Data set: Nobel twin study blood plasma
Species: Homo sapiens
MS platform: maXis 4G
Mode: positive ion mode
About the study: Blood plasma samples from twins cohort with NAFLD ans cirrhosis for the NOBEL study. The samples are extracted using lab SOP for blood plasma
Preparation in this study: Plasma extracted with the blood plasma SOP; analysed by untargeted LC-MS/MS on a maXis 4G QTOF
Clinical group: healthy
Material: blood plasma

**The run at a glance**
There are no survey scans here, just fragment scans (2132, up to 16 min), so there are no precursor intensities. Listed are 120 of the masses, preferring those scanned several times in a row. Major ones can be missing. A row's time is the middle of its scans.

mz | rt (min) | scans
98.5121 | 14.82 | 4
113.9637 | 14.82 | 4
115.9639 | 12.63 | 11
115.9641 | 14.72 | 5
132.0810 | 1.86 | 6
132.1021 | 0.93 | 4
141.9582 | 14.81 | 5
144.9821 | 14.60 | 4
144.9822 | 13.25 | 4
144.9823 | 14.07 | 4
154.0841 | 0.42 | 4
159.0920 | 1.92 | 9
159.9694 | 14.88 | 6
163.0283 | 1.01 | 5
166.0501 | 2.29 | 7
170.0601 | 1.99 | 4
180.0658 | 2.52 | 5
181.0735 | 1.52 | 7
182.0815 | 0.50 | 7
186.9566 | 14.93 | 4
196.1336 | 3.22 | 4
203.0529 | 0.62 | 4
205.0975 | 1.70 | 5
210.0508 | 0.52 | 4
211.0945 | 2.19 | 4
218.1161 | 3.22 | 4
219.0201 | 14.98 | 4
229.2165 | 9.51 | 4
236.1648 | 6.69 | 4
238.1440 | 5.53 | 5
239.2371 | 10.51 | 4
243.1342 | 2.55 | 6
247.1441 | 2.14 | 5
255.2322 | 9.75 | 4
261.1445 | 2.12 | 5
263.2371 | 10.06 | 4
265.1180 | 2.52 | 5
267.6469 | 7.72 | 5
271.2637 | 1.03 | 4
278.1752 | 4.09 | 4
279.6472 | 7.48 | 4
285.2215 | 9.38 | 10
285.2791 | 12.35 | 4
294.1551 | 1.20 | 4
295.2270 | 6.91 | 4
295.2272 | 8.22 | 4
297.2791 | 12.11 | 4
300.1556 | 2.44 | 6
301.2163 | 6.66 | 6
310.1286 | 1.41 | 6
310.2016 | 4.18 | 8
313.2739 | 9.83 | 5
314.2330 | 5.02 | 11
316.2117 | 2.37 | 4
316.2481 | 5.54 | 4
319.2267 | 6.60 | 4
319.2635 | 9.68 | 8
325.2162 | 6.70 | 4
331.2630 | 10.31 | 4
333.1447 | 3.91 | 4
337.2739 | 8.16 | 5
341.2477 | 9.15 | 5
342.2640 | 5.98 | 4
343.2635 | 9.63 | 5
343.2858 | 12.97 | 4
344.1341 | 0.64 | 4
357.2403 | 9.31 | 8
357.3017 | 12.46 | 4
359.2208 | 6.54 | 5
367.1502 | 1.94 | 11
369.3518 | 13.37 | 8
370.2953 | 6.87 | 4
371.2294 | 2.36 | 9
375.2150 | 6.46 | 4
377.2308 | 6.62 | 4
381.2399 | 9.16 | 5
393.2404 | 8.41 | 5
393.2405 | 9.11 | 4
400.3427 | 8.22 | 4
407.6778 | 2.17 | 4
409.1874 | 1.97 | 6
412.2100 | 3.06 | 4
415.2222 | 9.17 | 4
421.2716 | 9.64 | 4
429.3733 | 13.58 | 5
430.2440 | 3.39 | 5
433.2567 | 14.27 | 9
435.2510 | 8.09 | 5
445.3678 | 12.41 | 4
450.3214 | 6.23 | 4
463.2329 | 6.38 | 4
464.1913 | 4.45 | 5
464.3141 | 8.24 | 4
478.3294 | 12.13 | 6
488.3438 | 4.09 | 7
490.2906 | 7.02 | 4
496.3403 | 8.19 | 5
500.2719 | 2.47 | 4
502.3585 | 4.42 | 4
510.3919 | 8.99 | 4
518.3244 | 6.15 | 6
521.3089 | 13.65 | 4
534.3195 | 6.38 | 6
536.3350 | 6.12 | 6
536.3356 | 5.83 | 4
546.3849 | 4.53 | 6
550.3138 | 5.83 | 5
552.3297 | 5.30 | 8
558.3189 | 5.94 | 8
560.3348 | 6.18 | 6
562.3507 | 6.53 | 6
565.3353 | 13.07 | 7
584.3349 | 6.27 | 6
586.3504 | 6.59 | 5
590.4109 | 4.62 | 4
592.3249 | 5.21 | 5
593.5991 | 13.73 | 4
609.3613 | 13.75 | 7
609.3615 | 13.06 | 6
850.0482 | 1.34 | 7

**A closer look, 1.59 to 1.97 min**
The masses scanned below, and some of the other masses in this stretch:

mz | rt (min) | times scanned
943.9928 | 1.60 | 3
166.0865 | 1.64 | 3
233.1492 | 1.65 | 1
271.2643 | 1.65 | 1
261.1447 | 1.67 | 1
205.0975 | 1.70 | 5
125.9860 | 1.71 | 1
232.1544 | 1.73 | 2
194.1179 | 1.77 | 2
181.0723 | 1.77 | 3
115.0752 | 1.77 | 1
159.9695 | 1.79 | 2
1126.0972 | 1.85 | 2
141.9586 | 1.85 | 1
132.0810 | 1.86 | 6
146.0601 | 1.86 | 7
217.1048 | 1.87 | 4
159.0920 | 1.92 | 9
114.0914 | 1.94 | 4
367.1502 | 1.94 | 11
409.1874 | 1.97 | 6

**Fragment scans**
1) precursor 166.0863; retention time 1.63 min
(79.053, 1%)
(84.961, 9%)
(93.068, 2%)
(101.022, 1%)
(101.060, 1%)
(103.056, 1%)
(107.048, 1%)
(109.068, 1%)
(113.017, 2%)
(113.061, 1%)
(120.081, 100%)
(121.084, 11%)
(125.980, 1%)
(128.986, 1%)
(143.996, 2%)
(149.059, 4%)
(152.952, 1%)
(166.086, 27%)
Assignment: Composition C9H12NO2+; not identified further. Estimated probability 0.98. Likely class: Carboxylic acids and derivatives. This scan alone may not settle the call.
Assigned peaks: 120.081: C8H10N+ (loss of CH2O2); 149.059: C9H9O2+ (loss of NH3); 166.086: precursor

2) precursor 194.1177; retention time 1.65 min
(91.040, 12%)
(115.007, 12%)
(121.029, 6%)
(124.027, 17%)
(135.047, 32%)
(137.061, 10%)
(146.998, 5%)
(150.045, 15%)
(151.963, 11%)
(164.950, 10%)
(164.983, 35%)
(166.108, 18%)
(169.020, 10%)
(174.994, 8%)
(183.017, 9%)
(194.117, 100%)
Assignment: Composition C11H16NO2+; not identified further. This scan alone may not settle the call. Some main peaks are unassigned, so the spectrum may be mixed.

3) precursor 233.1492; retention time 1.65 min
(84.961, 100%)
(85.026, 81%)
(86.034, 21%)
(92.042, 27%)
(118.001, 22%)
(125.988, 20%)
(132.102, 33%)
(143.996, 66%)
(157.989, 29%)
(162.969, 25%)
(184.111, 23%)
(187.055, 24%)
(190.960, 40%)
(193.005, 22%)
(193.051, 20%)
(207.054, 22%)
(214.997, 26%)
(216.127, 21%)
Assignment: By mass alone: 132.102 C6H14NO2+. No confident formula. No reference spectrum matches.

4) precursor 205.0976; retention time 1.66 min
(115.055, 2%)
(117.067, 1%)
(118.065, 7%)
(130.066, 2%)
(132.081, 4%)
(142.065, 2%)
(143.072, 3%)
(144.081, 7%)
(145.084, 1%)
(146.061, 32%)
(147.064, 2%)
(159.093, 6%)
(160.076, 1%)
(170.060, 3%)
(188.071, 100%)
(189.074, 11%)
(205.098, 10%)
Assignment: [M+H]+, C11H12N2O2, O=C(O)C(N)Cc1c[nH]c2ccccc12, Tryptophan [level 2] Alternative with the same formula: O=C(O)CNCc1c[nH]c2ccccc12. Compound class: Indoles and derivatives.
Assigned peaks: 115.055: C9H7+ (loss of C2H6N2O2); 117.067: C4H9N2O2+ (loss of C7H4); 118.065: C8H8N+ (loss of C3H5NO2); 132.081: C9H10N+ (loss of C2H3NO2); 142.065: C10H8N+ (loss of CH5NO2); 144.081: C10H10N+ (loss of CH3NO2); 146.061: C9H8NO+ (loss of C2H5NO); 159.093: C10H11N2+ (loss of CH2O2); 160.076: C10H10NO+ (loss of CH3NO); 170.060: C11H8NO+ (loss of H2O + NH3); 188.071: C11H10NO2+ (loss of NH3); 205.098: precursor

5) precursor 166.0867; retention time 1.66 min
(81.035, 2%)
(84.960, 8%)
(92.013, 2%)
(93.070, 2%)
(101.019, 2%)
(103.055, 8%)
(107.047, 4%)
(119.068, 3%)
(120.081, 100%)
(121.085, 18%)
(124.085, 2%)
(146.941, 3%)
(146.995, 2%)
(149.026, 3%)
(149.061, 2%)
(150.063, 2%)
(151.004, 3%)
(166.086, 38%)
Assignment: Likely Phenylalanine, NC(Cc1ccccc1)C(=O)O (C9H11NO2, [M+H]+). Estimated probability 0.83. Likely class: Carboxylic acids and derivatives. This scan alone may not settle the call.
Assigned peaks: 103.055: C8H7+ (loss of CH5NO2); 120.081: C8H10N+ phenylalanine immonium; 166.086: precursor
Structure candidates for C9H11NO2 [M+H]+, most likely first: Phenylalanine, NC(Cc1ccccc1)C(=O)O, p=0.83; none of these, p=0.17

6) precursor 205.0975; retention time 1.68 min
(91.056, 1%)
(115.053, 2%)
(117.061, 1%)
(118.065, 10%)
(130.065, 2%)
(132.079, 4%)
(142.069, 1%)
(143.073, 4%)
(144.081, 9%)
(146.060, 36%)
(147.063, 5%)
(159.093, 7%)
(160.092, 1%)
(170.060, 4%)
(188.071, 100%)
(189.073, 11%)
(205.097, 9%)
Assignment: Putatively Tryptophan (C11H12N2O2, [M+H]+): NC(Cc1c[nH]c2ccccc12)C(=O)O Alternative with the same formula: O=C(O)CNCc1c[nH]c2ccccc12. Belongs to Organoheterocyclic compounds / Indoles and derivatives.
Assigned peaks: 118.065: C8H8N+ (loss of C3H5NO2); 130.065: C9H8N+ (loss of C2H5NO2); 144.081: C10H10N+ (loss of CH3NO2); 146.060: C9H8NO+ (loss of C2H5NO); 159.093: C10H11N2+ (loss of CH2O2); 170.060: C11H8NO+ (loss of H2O + NH3); 188.071: C11H10NO2+ (loss of NH3); 205.097: precursor

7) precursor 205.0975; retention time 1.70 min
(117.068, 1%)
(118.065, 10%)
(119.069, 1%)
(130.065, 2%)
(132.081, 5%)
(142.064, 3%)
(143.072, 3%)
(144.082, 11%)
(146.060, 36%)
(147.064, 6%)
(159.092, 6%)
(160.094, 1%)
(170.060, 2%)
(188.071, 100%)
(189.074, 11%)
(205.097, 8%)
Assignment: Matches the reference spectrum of Tryptophan. Formula C11H12N2O2, ion [M+H]+, structure c1ccc2[nH]cc(CC(N)C(=O)O)c2c1. The isomer O=C(O)CNCc1c[nH]c2ccccc12 fits about as well. (Indoles and derivatives).
Assigned peaks: 118.065: C8H8N+ (loss of C3H5NO2); 130.065: C9H8N+ (loss of C2H5NO2); 132.081: C9H10N+ (loss of C2H3NO2); 142.064: C10H8N+ (loss of CH5NO2); 144.082: C10H10N+ (loss of CH3NO2); 146.060: C9H8NO+ (loss of C2H5NO); 159.092: C10H11N2+ (loss of CH2O2); 170.060: C11H8NO+ (loss of H2O + NH3); 188.071: C11H10NO2+ (loss of NH3); 205.097: precursor

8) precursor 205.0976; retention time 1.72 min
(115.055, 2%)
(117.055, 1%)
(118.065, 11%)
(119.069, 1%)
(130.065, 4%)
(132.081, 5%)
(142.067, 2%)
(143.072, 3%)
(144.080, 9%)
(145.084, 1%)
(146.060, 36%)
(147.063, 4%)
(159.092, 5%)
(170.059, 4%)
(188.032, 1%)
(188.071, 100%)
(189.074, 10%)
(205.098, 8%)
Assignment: [M+H]+, C11H12N2O2, NC(Cc1c[nH]c2ccccc12)C(=O)O, Tryptophan [level 2] Ambiguous: O=C(O)CNCc1c[nH]c2ccccc12 fits too. Compound class: Organoheterocyclic compounds / Indoles and derivatives.
Assigned peaks: 115.055: C9H7+ (loss of C2H6N2O2); 118.065: C8H8N+ (loss of C3H5NO2); 130.065: C9H8N+ (loss of C2H5NO2); 132.081: C9H10N+ (loss of C2H3NO2); 144.080: C10H10N+ (loss of CH3NO2); 146.060: C9H8NO+ (loss of C2H5NO); 159.092: C10H11N2+ (loss of CH2O2); 170.059: C11H8NO+ (loss of H2O + NH3); 188.071: C11H10NO2+ (loss of NH3); 205.098: precursor

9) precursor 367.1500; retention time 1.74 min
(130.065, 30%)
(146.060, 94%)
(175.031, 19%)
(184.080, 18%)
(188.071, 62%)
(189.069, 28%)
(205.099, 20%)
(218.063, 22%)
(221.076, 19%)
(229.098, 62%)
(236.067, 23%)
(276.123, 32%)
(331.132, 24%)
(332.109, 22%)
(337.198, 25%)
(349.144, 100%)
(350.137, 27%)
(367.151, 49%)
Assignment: C17H23N2O7+; most likely C17H22N2O7 as [M+H]+. No structure assigned.

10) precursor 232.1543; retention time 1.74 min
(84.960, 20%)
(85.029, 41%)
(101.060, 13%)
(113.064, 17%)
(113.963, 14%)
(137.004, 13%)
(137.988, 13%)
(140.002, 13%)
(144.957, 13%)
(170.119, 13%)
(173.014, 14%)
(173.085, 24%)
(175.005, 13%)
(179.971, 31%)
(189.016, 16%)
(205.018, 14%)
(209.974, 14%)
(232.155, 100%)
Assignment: Composition C11H22NO4+; not identified further. This scan alone may not settle the call. Some main peaks are unassigned, so the spectrum may be mixed.

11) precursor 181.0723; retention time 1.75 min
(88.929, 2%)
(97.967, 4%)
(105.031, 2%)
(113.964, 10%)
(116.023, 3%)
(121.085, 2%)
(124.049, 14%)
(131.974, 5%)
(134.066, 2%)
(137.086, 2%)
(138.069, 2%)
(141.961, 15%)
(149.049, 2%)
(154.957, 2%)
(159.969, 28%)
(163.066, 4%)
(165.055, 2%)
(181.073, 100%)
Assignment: Likely inorganic or metal-containing ion. Estimated probability 0.80.

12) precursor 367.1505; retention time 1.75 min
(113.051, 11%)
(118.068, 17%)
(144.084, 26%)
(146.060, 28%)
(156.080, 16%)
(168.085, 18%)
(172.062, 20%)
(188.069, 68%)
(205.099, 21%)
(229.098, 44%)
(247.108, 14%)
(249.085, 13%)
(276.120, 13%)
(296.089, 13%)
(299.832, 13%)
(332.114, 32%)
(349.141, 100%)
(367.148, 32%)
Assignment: Best ion formula, uncertain: C17H23N2O7+. This scan alone may not settle the call.

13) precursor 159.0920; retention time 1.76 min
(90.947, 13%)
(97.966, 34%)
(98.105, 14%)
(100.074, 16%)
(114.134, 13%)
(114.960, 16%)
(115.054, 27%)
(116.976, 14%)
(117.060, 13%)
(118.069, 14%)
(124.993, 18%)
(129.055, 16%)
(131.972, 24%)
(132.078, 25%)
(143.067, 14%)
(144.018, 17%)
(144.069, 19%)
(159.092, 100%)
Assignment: Best ion formula, uncertain: C10H11N2+. Some main peaks are unassigned, so the spectrum may be mixed.

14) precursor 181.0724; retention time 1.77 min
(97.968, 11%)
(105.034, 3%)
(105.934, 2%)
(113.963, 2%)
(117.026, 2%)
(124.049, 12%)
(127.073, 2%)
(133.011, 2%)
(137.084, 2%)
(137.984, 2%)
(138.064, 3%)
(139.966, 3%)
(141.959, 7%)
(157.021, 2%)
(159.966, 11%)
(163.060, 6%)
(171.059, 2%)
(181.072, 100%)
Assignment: Best ion formula, uncertain: C7H9N4O2+. This scan alone may not settle the call.

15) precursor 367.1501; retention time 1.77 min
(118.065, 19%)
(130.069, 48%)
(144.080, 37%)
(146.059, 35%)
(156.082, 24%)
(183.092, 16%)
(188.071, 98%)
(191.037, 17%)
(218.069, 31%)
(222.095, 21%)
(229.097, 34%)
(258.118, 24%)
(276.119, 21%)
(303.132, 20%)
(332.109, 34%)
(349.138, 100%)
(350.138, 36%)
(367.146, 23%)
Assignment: C17H23N2O7+; most likely C17H22N2O7 as [M+H]+. No structure assigned.

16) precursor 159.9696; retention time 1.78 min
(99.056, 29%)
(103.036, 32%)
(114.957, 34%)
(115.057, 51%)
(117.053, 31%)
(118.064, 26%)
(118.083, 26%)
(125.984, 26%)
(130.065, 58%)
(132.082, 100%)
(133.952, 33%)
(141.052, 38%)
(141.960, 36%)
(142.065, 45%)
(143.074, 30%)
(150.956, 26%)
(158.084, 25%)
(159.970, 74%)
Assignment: Composition C4H2NO4S+; not identified further. This scan alone may not settle the call.

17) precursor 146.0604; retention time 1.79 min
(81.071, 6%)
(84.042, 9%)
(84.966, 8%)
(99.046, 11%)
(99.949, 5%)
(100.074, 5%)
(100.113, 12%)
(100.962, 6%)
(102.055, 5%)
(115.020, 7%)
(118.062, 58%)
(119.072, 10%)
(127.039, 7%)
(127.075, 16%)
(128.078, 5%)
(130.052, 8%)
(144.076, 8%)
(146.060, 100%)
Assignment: Composition C9H8NO+; not identified further. This scan alone may not settle the call.

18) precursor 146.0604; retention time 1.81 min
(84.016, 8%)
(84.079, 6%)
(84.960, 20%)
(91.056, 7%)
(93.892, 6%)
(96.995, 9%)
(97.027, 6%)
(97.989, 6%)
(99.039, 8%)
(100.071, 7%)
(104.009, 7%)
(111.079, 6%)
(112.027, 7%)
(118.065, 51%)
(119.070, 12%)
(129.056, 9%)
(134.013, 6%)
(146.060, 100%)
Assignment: Composition C9H8NO+; not identified further. This scan alone may not settle the call.

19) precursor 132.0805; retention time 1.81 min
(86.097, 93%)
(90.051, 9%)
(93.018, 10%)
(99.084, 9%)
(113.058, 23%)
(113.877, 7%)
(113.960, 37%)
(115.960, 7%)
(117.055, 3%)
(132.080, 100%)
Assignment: Composition C9H10N+; not identified further. This scan alone may not settle the call. Some main peaks are unassigned, so the spectrum may be mixed.

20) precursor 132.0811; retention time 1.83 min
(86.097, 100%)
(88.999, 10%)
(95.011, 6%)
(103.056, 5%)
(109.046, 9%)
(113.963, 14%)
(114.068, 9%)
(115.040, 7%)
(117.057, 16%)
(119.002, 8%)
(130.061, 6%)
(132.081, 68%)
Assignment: Composition C9H10N+; not identified further. This scan alone may not settle the call.

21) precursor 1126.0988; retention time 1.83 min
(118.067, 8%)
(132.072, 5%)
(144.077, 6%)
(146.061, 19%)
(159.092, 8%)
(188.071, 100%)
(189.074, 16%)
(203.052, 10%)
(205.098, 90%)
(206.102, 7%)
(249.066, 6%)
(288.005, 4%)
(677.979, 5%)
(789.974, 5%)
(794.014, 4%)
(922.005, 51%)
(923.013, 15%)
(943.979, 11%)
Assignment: By mass alone: 159.092 C10H11N2+, 144.077 C5H10N3O2+. No confident formula. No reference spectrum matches.

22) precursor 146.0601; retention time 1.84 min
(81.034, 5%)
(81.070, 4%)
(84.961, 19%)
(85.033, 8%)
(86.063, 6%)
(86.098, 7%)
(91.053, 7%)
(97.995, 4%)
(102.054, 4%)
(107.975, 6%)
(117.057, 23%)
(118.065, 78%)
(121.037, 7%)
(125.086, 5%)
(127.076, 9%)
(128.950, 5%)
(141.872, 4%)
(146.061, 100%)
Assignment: Composition C9H8NO+; not identified further. Possibly formed in the source. Estimated probability 1.00.
Assigned peaks: 81.034: C5H5O+ (loss of C4H3N); 117.057: C8H7N+•; 118.065: C8H8N+ (loss of CO); 146.061: precursor

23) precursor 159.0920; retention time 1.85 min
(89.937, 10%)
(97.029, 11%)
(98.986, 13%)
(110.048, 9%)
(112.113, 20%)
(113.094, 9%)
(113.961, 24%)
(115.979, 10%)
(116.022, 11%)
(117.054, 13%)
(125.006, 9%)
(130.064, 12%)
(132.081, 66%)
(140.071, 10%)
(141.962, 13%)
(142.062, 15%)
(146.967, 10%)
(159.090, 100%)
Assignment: Neutral losses: HCN to 132.081. By mass alone: 132.081 C9H10N+. No confident formula. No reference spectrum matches.

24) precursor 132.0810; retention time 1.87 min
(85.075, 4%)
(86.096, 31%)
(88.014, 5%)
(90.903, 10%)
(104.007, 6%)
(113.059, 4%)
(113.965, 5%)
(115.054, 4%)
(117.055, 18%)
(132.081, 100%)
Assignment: Composition C9H10N+; not identified further. This scan alone may not settle the call.

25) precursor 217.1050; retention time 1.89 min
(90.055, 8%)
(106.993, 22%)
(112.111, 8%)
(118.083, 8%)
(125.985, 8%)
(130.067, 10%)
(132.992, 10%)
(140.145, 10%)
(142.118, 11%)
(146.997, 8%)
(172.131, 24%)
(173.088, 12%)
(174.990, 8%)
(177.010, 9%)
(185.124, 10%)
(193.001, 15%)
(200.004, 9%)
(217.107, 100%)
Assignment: By mass alone: 112.111 C7H14N+. No confident formula. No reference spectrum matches.

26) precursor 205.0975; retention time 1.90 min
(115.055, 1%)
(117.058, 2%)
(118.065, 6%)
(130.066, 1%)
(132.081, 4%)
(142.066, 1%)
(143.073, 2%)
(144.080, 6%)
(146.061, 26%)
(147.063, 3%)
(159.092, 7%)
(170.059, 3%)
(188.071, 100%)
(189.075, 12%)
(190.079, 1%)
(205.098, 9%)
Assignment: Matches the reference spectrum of Tryptophan. Formula C11H12N2O2, ion [M+H]+, structure c1ccc2[nH]cc(CC(N)C(=O)O)c2c1. Ambiguous: O=C(O)CNCc1c[nH]c2ccccc12 fits too. (Organoheterocyclic compounds / Indoles and derivatives).
Assigned peaks: 118.065: C8H8N+ (loss of C3H5NO2); 132.081: C9H10N+ (loss of C2H3NO2); 144.080: C10H10N+ (loss of CH3NO2); 146.061: C9H8NO+ (loss of C2H5NO); 159.092: C10H11N2+ (loss of CH2O2); 170.059: C11H8NO+ (loss of H2O + NH3); 188.071: C11H10NO2+ (loss of NH3); 205.098: precursor

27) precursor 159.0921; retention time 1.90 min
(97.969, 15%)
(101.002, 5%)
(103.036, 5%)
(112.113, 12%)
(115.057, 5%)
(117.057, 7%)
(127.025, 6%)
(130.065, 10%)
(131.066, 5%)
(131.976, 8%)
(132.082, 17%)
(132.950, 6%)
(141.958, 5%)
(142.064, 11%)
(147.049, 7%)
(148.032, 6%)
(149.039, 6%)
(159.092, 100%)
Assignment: Composition C10H11N2+; not identified further. This scan alone may not settle the call.

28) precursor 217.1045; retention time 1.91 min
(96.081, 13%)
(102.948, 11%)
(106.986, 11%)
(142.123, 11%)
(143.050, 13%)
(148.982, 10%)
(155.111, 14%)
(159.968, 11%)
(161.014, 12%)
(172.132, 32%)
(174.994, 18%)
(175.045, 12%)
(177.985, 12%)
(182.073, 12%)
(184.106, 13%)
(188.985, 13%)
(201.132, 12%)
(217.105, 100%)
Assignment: Best ion formula, uncertain: C8H18NaO5+. This ion alone may not settle the call. Some main peaks are unassigned, so the spectrum may be mixed.

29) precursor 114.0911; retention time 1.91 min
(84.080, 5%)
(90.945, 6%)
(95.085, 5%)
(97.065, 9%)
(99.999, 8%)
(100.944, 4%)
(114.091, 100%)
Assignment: C6H12NO+; most likely C6H11NO as [M+H]+. No structure assigned.

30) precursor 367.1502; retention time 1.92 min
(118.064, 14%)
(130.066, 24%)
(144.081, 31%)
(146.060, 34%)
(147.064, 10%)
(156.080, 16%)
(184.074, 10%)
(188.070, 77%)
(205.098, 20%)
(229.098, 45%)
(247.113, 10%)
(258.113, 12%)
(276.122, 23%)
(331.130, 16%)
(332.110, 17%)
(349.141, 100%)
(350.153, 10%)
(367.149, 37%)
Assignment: Composition C17H23N2O7+; not identified further. Estimated probability 1.00.
Assigned peaks: 118.064: C8H8N+; 130.066: C9H8N+; 144.081: C10H10N+; 146.060: C9H8NO+; 188.070: C11H10NO2+ (loss of C6H13NO5); 205.098: C11H13N2O2+ (loss of C6H10O5); 229.098: C13H13N2O2+ (loss of C4H10O5); 258.113: C15H16NO3+ (loss of C2H7NO4); 331.130: C17H19N2O5+ (loss of 2 H2O); 367.149: precursor

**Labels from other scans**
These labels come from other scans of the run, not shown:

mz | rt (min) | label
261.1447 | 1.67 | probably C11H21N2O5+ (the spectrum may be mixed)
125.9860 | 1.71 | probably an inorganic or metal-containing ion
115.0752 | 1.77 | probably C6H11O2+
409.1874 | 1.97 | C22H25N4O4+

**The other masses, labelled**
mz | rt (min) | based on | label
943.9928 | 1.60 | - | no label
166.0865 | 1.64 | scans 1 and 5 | likely Phenylalanine, C9H11NO2 [M+H]+
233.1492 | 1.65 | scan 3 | no label
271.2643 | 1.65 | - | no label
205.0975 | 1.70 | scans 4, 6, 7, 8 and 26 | putatively Tryptophan or an isomer, C11H12N2O2 [M+H]+
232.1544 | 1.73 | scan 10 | probably C11H22NO4+ (the spectrum may be mixed)
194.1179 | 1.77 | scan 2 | probably C11H16NO2+ (the spectrum may be mixed)
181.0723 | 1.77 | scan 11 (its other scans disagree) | probably an inorganic or metal-containing ion
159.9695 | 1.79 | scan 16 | probably C4H2NO4S+
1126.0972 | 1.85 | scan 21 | no label
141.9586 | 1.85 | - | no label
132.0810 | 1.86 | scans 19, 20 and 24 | probably C9H10N+ (the spectrum may be mixed)
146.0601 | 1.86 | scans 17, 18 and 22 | probably C9H8NO+
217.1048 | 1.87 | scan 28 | tentatively C8H18NaO5+ (the spectrum may be mixed)
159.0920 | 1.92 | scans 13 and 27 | tentatively C10H11N2+ (the spectrum may be mixed)
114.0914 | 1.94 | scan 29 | probably C6H11NO [M+H]+
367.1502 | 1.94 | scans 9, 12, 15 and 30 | probably C17H22N2O7 [M+H]+